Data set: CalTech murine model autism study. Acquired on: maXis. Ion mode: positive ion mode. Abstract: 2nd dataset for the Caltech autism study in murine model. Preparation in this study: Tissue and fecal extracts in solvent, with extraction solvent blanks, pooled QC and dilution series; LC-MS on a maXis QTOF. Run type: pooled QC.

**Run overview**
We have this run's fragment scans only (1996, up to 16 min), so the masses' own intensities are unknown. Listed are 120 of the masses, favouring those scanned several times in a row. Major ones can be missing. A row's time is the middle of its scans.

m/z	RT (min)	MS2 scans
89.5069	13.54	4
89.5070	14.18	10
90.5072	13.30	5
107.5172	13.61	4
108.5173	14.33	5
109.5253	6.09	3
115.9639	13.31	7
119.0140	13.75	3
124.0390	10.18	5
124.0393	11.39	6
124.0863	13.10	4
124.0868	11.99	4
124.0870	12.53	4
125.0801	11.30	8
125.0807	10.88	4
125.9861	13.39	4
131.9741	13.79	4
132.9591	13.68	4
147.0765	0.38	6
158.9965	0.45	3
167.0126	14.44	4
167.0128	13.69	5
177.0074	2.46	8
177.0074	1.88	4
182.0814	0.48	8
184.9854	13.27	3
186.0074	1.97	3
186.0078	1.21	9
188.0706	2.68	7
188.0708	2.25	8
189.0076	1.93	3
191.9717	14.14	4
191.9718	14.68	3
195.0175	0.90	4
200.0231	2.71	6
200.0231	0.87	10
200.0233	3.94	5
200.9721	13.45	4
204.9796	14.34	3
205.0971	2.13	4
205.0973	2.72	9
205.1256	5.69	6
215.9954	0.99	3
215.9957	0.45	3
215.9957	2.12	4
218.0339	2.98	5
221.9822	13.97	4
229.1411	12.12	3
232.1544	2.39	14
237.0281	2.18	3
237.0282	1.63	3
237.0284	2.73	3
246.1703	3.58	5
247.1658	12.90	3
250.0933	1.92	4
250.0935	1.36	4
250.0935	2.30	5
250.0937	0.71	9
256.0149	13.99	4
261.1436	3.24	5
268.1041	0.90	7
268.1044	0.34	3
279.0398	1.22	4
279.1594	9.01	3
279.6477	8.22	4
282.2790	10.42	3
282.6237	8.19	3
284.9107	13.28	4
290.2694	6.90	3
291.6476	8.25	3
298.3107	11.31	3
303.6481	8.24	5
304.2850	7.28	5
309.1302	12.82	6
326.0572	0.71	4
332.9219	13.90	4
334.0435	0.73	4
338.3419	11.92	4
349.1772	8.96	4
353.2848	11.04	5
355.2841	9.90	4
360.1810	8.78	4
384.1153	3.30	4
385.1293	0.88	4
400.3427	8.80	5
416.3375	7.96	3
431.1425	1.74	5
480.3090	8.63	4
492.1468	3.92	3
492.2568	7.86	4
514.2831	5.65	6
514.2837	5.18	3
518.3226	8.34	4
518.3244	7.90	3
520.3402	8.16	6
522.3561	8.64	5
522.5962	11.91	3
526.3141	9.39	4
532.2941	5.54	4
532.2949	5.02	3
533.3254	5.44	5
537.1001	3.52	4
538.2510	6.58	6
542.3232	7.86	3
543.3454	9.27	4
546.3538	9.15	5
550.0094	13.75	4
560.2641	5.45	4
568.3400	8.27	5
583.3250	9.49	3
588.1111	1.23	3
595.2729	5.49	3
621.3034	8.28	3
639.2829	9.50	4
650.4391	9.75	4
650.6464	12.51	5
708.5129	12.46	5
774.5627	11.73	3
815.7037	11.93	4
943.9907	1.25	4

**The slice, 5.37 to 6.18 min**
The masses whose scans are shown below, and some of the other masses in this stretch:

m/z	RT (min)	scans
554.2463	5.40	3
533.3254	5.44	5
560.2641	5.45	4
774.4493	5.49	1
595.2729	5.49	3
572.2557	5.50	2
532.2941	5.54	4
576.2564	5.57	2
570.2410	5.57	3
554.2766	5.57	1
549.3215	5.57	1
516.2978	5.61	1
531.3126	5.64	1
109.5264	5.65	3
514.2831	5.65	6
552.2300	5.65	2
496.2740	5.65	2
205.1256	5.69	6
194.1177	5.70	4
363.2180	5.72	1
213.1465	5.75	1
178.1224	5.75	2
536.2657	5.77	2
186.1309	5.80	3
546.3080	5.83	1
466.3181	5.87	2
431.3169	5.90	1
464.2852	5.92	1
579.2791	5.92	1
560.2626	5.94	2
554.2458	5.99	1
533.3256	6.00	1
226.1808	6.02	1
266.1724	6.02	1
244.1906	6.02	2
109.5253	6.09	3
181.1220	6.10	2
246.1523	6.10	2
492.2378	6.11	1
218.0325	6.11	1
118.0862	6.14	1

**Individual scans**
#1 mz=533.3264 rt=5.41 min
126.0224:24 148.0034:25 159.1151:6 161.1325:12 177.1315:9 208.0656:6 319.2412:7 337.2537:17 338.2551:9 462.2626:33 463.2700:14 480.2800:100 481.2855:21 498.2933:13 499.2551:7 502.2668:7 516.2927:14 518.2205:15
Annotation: [M+NH4]+ of C26H45NO7S; probably taurohyocholic acid, CC(CCC(=O)NCCS(=O)(=O)O)C1CCC2C3C(O)C(O)C4CC(O)CCC4(C)C3CCC12C or a near isomer. Class: Steroids and steroid derivatives.
Peaks: 480.2800 = C26H42NO5S+ (2 H2O + NH3 lost); 463.2700 = C23H43O7S+ (C3H6N2 lost); 177.1315 = C9H21OS+; 161.1325 = C12H17+; 126.0224 = C2H8NO3S+
Structure candidates for C26H45NO7S [M+NH4]+, most likely first: taurohyocholic acid, CC(CCC(=O)NCCS(=O)(=O)O)C1CCC2C3C(O)C(O)C4CC(O)CCC4(C)C3CCC12C, p=0.18; CC(CCC(=O)NCCS(=O)(=O)O)C1CCC2C3(O)CCC4CC(O)CCC4(C)C3CC(O)C12C, p=0.06; none of these, p=0.76

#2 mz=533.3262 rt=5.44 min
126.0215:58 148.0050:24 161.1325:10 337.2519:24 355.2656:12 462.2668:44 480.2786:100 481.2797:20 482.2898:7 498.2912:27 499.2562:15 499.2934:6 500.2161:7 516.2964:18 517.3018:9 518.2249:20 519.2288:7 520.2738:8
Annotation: [M+NH4]+ of C26H45NO7S; a weak lead is taurohyocholic acid, CC(CCC(=O)NCCS(=O)(=O)O)C1CCC2C3C(O)C(O)C4CC(O)CCC4(C)C3CCC12C or something close to it. Class: Steroids and steroid derivatives.
Peaks: 516.2964 = C26H46NO7S+ (NH3 lost); 498.2912 = C26H44NO6S+ (H2O + NH3 lost); 480.2786 = C26H42NO5S+ (2 H2O + NH3 lost); 462.2668 = C26H40NO4S+; 355.2656 = C21H39O2S+ (C5H10N2O5 lost); 161.1325 = C12H17+; 148.0050 = C4H6NO3S+; 126.0215 = C2H8NO3S+
Structure candidates for C26H45NO7S [M+NH4]+, most likely first: taurohyocholic acid, CC(CCC(=O)NCCS(=O)(=O)O)C1CCC2C3C(O)C(O)C4CC(O)CCC4(C)C3CCC12C, p=0.12; none of these, p=0.88

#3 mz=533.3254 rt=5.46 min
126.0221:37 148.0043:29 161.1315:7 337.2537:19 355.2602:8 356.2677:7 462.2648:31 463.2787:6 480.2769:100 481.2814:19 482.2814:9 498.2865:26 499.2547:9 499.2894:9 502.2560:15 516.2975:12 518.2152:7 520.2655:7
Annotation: [M+NH4]+ of C26H45NO7S; a weak lead is taurohyocholic acid, CC(CCC(=O)NCCS(=O)(=O)O)C1CCC2C3C(O)C(O)C4CC(O)CCC4(C)C3CCC12C or something close to it. Class: Steroids and steroid derivatives.
Peaks: 516.2975 = C26H46NO7S+ (NH3 lost); 498.2865 = C26H44NO6S+ (H2O + NH3 lost); 480.2769 = C26H42NO5S+ (2 H2O + NH3 lost); 462.2648 = C26H40NO4S+; 161.1315 = C12H17+; 126.0221 = C2H8NO3S+
Structure candidates for C26H45NO7S [M+NH4]+, most likely first: taurohyocholic acid, CC(CCC(=O)NCCS(=O)(=O)O)C1CCC2C3C(O)C(O)C4CC(O)CCC4(C)C3CCC12C, p=0.12; none of these, p=0.88

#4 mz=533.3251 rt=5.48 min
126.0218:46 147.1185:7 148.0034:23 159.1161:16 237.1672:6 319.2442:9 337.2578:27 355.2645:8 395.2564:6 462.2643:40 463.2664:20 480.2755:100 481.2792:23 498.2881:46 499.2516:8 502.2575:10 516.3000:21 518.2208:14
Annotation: [M+NH4]+ of C26H45NO7S; a weak lead is taurohyocholic acid, CC(CCC(=O)NCCS(=O)(=O)O)C1CCC2C3C(O)C(O)C4CC(O)CCC4(C)C3CCC12C or something close to it. Class: Steroids and steroid derivatives.
Peaks: 516.3000 = C26H46NO7S+ (NH3 lost); 498.2881 = C26H44NO6S+ (H2O + NH3 lost); 480.2755 = C26H42NO5S+ (2 H2O + NH3 lost); 462.2643 = C26H40NO4S+; 319.2442 = C21H35S+; 237.1672 = C15H25S+; 159.1161 = C12H15+; 126.0218 = C2H8NO3S+
Structure candidates for C26H45NO7S [M+NH4]+, most likely first: taurohyocholic acid, CC(CCC(=O)NCCS(=O)(=O)O)C1CCC2C3C(O)C(O)C4CC(O)CCC4(C)C3CCC12C, p=0.12; none of these, p=0.88

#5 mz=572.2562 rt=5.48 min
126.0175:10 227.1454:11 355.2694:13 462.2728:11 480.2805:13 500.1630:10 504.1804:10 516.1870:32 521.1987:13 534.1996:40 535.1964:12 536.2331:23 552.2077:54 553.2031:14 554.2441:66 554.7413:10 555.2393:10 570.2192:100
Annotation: Losses from the precursor: H2O to 554.2441, 2 H2O to 536.2331.

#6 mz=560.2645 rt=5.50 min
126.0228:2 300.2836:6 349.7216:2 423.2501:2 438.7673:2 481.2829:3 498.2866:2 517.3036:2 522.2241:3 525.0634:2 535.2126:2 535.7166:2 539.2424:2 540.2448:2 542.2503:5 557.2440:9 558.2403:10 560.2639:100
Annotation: Appears at about the same time as scan 1, and the two masses fit one molecule, C26H45NO7S, as [M+NH4]+ there and [M+2Na-H]+ here. Going by this scan only: Losses from the precursor: H2O to 542.2503.

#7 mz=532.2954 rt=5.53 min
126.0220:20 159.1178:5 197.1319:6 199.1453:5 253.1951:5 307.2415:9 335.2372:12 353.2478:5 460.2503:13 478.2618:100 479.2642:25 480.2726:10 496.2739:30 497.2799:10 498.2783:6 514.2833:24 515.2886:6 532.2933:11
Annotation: [M+H]+ of C26H45NO8S; a weak lead is CC(CC(O)C(=O)NCCS(=O)(=O)O)C1CCC2C3C(O)CC4CC(O)CCC4(C)C3CC(O)C12C or something close to it. Class: Steroids and steroid derivatives.
Peaks: 532.2933 = C26H46NO8S+ (precursor); 514.2833 = C26H44NO7S+ (H2O lost); 496.2739 = C26H42NO6S+ (2 H2O lost); 478.2618 = C26H40NO5S+ (3 H2O lost); 460.2503 = C26H38NO4S+; 307.2415 = C23H31+; 253.1951 = C19H25+; 197.1319 = C15H17+; 159.1178 = C12H15+; 126.0220 = C2H8NO3S+
Structure candidates for C26H45NO8S [M+H]+, most likely first: CC(CC(O)C(=O)NCCS(=O)(=O)O)C1CCC2C3C(O)CC4CC(O)CCC4(C)C3CC(O)C12C, p=0.18; CC(CC(O)C(=O)NCCS(=O)(=O)O)C1CC(O)C2C3C(O)CC4CC(O)CCC4(C)C3CCC12C, p=0.03; none of these, p=0.79

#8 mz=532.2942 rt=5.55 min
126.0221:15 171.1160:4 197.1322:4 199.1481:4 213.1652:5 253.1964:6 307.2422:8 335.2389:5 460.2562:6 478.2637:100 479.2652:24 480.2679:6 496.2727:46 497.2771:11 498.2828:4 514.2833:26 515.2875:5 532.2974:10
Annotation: [M+H]+ of C26H45NO8S; a weak lead is CC(CC(O)C(=O)NCCS(=O)(=O)O)C1CCC2C3C(O)CC4CC(O)CCC4(C)C3CC(O)C12C or something close to it. Class: Steroids and steroid derivatives.
Peaks: 532.2974 = C26H46NO8S+ (precursor); 514.2833 = C26H44NO7S+ (H2O lost); 496.2727 = C26H42NO6S+ (2 H2O lost); 478.2637 = C26H40NO5S+ (3 H2O lost); 213.1652 = C13H25S+; 199.1481 = C15H19+; 197.1322 = C15H17+; 126.0221 = C2H8NO3S+
Structure candidates for C26H45NO8S [M+H]+, most likely first: CC(CC(O)C(=O)NCCS(=O)(=O)O)C1CCC2C3C(O)CC4CC(O)CCC4(C)C3CC(O)C12C, p=0.19; CC(CC(O)C(=O)NCCS(=O)(=O)O)C1CC(O)C2C3C(O)CC4CC(O)CCC4(C)C3CCC12C, p=0.03; none of these, p=0.78

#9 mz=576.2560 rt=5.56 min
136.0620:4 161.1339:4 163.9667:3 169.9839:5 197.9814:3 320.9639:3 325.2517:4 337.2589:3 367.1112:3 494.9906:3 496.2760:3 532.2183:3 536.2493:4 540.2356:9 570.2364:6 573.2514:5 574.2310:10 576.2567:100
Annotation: Elutes with scan 7, and together they fit one molecule, C26H45NO8S, as [M+H]+ there and [M+2Na-H]+ here. Without that clue: Losses from the precursor: 2 H2O to 540.2356.

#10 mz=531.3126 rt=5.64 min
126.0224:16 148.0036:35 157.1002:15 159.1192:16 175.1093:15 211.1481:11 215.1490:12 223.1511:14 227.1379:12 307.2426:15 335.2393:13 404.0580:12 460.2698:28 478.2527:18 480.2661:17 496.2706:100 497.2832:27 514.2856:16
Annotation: C26H47N2O7S+; most likely C26H43NO7S as [M+NH4]+. No structure assigned. This scan alone may not settle the call.
Peaks: 514.2856 = C26H44NO7S+ (NH3 lost); 496.2706 = C26H42NO6S+ (H2O + NH3 lost); 460.2698 = C23H42NO6S+ (C3H5NO lost); 227.1379 = C11H19N2O3+; 223.1511 = C14H23S+; 211.1481 = C16H19+; 159.1192 = C9H19S+; 157.1002 = C12H13+; 126.0224 = C2H8NO3S+
Structure candidates for C26H43NO7S [M+NH4]+, most likely first: 7-oxo-taurodeoxycholate, CC(CCC(=O)NCCS(=O)(=O)O)C1CCC2C3C(=O)CC4CC(O)CCC4(C)C3CC(O)C12C, p=0.10; none of these, p=0.90

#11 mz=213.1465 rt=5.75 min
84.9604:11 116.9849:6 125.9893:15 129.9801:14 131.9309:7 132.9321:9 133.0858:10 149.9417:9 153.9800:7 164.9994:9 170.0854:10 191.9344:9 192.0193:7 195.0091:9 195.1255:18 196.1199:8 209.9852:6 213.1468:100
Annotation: Ion formula probably C12H21O3+. The call may need more than this one scan.

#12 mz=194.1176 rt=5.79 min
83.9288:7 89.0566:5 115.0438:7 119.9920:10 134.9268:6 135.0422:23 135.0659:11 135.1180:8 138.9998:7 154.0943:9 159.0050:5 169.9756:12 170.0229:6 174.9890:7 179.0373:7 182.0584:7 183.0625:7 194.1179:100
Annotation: Ion formula probably C11H16NO2+.

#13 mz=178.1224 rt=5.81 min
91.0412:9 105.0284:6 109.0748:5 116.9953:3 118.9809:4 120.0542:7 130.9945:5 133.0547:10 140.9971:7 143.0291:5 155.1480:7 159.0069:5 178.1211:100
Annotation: Ion formula probably C11H16NO+. This scan alone may not settle the call.

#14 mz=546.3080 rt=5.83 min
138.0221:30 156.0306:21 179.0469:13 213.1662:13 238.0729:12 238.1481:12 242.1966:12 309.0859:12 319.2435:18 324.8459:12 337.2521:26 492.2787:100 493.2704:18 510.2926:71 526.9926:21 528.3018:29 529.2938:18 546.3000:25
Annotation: C27H48NO8S+; most likely C27H47NO8S as [M+H]+. No structure assigned. Class: Steroids and steroid derivatives.
Peaks: 528.3018 = C27H46NO7S+ (H2O lost); 492.2787 = C27H42NO5S+ (3 H2O lost); 337.2521 = C24H33O+; 238.1481 = C10H24NO3S+; 238.0729 = C8H16NO5S+; 213.1662 = C13H25S+; 138.0221 = C3H8NO3S+
Structure candidates for C27H47NO8S [M+H]+, most likely first: CC(CCC(=O)NC(CO)CS(=O)(=O)O)C1CCC2C3C(O)CC4CC(O)CCC4(C)C3CC(O)C12C, p=0.42; none of these, p=0.58

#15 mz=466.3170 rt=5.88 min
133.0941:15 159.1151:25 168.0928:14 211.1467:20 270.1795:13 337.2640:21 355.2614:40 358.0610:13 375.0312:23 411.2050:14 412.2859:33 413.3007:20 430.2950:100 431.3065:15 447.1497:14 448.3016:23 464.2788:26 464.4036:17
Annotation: Ion formula probably C26H44NO6+.

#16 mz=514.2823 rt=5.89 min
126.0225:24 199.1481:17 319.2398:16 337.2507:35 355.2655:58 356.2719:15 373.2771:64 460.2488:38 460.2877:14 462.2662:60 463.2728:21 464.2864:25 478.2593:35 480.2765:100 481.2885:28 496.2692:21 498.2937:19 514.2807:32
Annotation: This mass peaks at the same time as that of scan 10, and the two masses fit one molecule, C26H43NO7S, as [M+NH4]+ there and [M+H]+ here. That would make the ion C26H44NO7S+.
Peaks: 514.2807 = C26H44NO7S+ (precursor); 496.2692 = C26H42NO6S+ (H2O lost); 478.2593 = C26H40NO5S+ (2 H2O lost); 460.2488 = C26H38NO4S+ (3 H2O lost); 373.2771 = C21H41O3S+ (C5H3NO4 lost); 355.2655 = C21H39O2S+ (C5H5NO5 lost); 337.2507 = C24H33O+; 319.2398 = C24H31+; 199.1481 = C15H19+; 126.0225 = C2H8NO3S+

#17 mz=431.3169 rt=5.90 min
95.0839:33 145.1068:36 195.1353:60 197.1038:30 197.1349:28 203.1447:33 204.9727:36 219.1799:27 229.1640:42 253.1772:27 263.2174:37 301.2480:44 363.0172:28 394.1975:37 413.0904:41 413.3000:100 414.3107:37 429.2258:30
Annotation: Ion formula probably C27H43O4+. Some main peaks are unassigned, so the spectrum may be mixed.

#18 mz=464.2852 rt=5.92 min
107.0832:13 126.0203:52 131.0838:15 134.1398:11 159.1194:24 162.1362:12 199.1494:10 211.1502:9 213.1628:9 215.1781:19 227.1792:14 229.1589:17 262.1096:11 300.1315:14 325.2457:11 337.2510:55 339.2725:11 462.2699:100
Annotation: No annotation.

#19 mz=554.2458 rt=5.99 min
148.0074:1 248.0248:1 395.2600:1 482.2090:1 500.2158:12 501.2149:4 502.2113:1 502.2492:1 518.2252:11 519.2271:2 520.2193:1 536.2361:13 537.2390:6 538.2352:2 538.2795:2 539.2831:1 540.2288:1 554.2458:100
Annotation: Losses from the precursor: H2O to 536.2361, 2 H2O to 518.2252, 3 H2O to 500.2158.

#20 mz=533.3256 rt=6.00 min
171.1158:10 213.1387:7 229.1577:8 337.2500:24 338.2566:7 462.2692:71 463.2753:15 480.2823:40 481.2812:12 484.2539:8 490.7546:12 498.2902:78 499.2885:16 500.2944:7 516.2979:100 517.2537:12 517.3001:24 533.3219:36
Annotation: [M+NH4]+ of C26H45NO7S. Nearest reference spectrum Taurocholic acid, CC(CCC(=O)NCCS(=O)(=O)O)C1CCC2C3C(O)CC4CC(O)CCC4(C)C3CC(O)C12C; the fit is partial, so an isomer is as likely. Compound class: Lipids and lipid-like molecules / Steroids and steroid derivatives.
Peaks: 533.3219 = C26H49N2O7S+ (precursor); 516.2979 = C26H46NO7S+ (NH3 lost); 498.2902 = C26H44NO6S+ (H2O + NH3 lost); 462.2692 = C26H40NO4S+

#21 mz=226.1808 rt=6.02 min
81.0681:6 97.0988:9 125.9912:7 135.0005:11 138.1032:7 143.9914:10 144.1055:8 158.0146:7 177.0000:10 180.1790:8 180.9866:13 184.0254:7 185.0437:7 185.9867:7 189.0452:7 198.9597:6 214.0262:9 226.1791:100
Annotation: Composition C13H24NO2+; not identified further. This scan alone may not settle the call.

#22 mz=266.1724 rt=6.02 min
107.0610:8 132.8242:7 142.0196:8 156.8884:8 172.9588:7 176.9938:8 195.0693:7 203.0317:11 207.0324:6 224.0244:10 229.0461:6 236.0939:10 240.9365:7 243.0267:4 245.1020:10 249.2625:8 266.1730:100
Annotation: Composition C13H25NNaO3+; not identified further. This ion alone may not settle the call.

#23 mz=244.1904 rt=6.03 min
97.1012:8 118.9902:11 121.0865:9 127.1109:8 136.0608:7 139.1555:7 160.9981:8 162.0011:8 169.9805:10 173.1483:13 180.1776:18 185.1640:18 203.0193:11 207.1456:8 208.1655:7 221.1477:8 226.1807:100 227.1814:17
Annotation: C13H26NO3+; most likely C13H25NO3 as [M+H]+. No structure assigned.
Peaks: 226.1807 = C13H24NO2+ (H2O lost); 127.1109 = C8H15O+ (C5H11NO2 lost); 121.0865 = C5H13O3+ (C8H13N lost); 97.1012 = C7H13+ (C6H13NO3 lost)

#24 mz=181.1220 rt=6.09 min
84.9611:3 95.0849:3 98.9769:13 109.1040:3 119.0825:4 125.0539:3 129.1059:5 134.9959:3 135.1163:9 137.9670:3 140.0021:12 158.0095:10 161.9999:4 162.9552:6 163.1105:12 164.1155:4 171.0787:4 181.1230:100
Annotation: C11H17O2+; most likely C11H16O2 as [M+H]+. No structure assigned.

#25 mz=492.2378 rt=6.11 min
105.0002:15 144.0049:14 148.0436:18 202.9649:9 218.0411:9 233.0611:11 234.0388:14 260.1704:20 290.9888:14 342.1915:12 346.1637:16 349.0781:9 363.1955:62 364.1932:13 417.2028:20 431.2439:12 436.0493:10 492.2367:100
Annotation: C21H38N3O8S+; most likely C21H37N3O8S as [M+H]+. No structure assigned. Class: Carboxylic acids and derivatives. This scan alone may not settle the call.
Peaks: 417.2028 = C19H33N2O6S+ (C2H5NO2 lost); 363.1955 = C16H31N2O5S+ (C5H7NO3 lost); 218.0411 = C6H8N3O6+; 148.0436 = C5H10NO2S+; 105.0002 = C3H5O2S+

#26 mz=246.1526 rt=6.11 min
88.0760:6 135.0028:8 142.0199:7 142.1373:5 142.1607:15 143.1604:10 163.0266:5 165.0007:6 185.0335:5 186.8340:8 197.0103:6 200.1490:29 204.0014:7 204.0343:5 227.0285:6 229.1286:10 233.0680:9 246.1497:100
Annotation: Composition C12H24NO2S+; not identified further. This scan alone may not settle the call.

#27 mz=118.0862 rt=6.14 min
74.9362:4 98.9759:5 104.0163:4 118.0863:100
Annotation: Composition C5H12NO2+; not identified further.

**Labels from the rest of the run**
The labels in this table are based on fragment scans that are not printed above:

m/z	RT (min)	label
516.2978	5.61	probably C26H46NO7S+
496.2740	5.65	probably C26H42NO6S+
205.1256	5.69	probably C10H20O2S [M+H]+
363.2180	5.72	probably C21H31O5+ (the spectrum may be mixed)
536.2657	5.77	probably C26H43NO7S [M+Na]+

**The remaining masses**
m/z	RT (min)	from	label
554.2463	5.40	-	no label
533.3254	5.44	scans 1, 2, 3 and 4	likely taurohyocholic acid or an isomer, C26H45NO7S [M+NH4]+
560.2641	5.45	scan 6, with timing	probably [M+2Na-H]+ of the molecule that gives 533.3254 (likely taurohyocholic acid or an isomer)
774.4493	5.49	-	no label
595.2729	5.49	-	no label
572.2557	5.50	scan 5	no label
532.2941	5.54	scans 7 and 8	tentatively CC(CC(O)C(=O)NCCS(=O)(=O)O)C1CCC2C3C(O)CC4CC(O)CCC4(C)C3CC(O)C12C or an isomer, C26H45NO8S [M+H]+
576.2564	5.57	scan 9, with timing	probably [M+2Na-H]+ of the molecule that gives 532.2941 (C26H45NO8S)
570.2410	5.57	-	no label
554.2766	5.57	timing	probably [M+Na]+ of the molecule that gives 532.2941 (C26H45NO8S)
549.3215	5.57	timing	probably [M+NH4]+ of the molecule that gives 532.2941 (C26H45NO8S)
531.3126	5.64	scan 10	probably C26H43NO7S [M+NH4]+
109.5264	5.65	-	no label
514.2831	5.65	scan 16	tentatively C26H44NO7S+
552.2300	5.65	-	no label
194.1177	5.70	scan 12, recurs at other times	tentatively C11H16NO2+ (perhaps background, or a peak's tail)
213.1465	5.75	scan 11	tentatively C12H21O3+
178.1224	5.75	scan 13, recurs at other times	tentatively C11H16NO+ (perhaps background, or a peak's tail)
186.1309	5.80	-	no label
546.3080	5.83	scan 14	probably C27H47NO8S [M+H]+
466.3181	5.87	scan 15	tentatively C26H44NO6+
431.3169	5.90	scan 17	tentatively C27H43O4+ (the spectrum may be mixed)
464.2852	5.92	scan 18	no label
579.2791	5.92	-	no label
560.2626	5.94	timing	probably [M+2Na-H]+ of the molecule that gives 533.3256 (tentatively Taurocholic acid or an isomer)
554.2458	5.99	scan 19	no label
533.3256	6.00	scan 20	tentatively Taurocholic acid or an isomer, C26H45NO7S [M+NH4]+
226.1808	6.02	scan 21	probably C13H24NO2+
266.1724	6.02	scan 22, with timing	probably [M+Na]+ of the molecule that gives 244.1906 (C13H25NO3)
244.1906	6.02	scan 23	probably C13H25NO3 [M+H]+
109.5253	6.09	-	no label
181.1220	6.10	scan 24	probably C11H16O2 [M+H]+
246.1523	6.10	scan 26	probably C12H24NO2S+
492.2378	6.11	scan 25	probably C21H37N3O8S [M+H]+
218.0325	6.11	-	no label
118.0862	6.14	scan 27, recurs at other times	probably C5H12NO2+ (perhaps background, or a peak's tail)

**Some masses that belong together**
- At 5.44 min, 2 masses probably come from one molecule, likely taurohyocholic acid or an isomer (C26H45NO7S): 533.3254 [M+NH4]+ and 560.2641 [M+2Na-H]+.
- At 5.54 min, 4 masses probably come from one molecule, tentatively CC(CC(O)C(=O)NCCS(=O)(=O)O)C1CCC2C3C(O)CC4CC(O)CCC4(C)C3CC(O)C12C or an isomer (C26H45NO8S): 532.2941 [M+H]+, 554.2766 [M+Na]+, 549.3215 [M+NH4]+ and 576.2564 [M+2Na-H]+.
- At 6.00 min, 2 masses probably come from one molecule, tentatively Taurocholic acid or an isomer (C26H45NO7S): 533.3256 [M+NH4]+ and 560.2626 [M+2Na-H]+.
- At 6.02 min, 2 masses probably come from one molecule, C13H25NO3: 244.1906 [M+H]+ and 266.1724 [M+Na]+.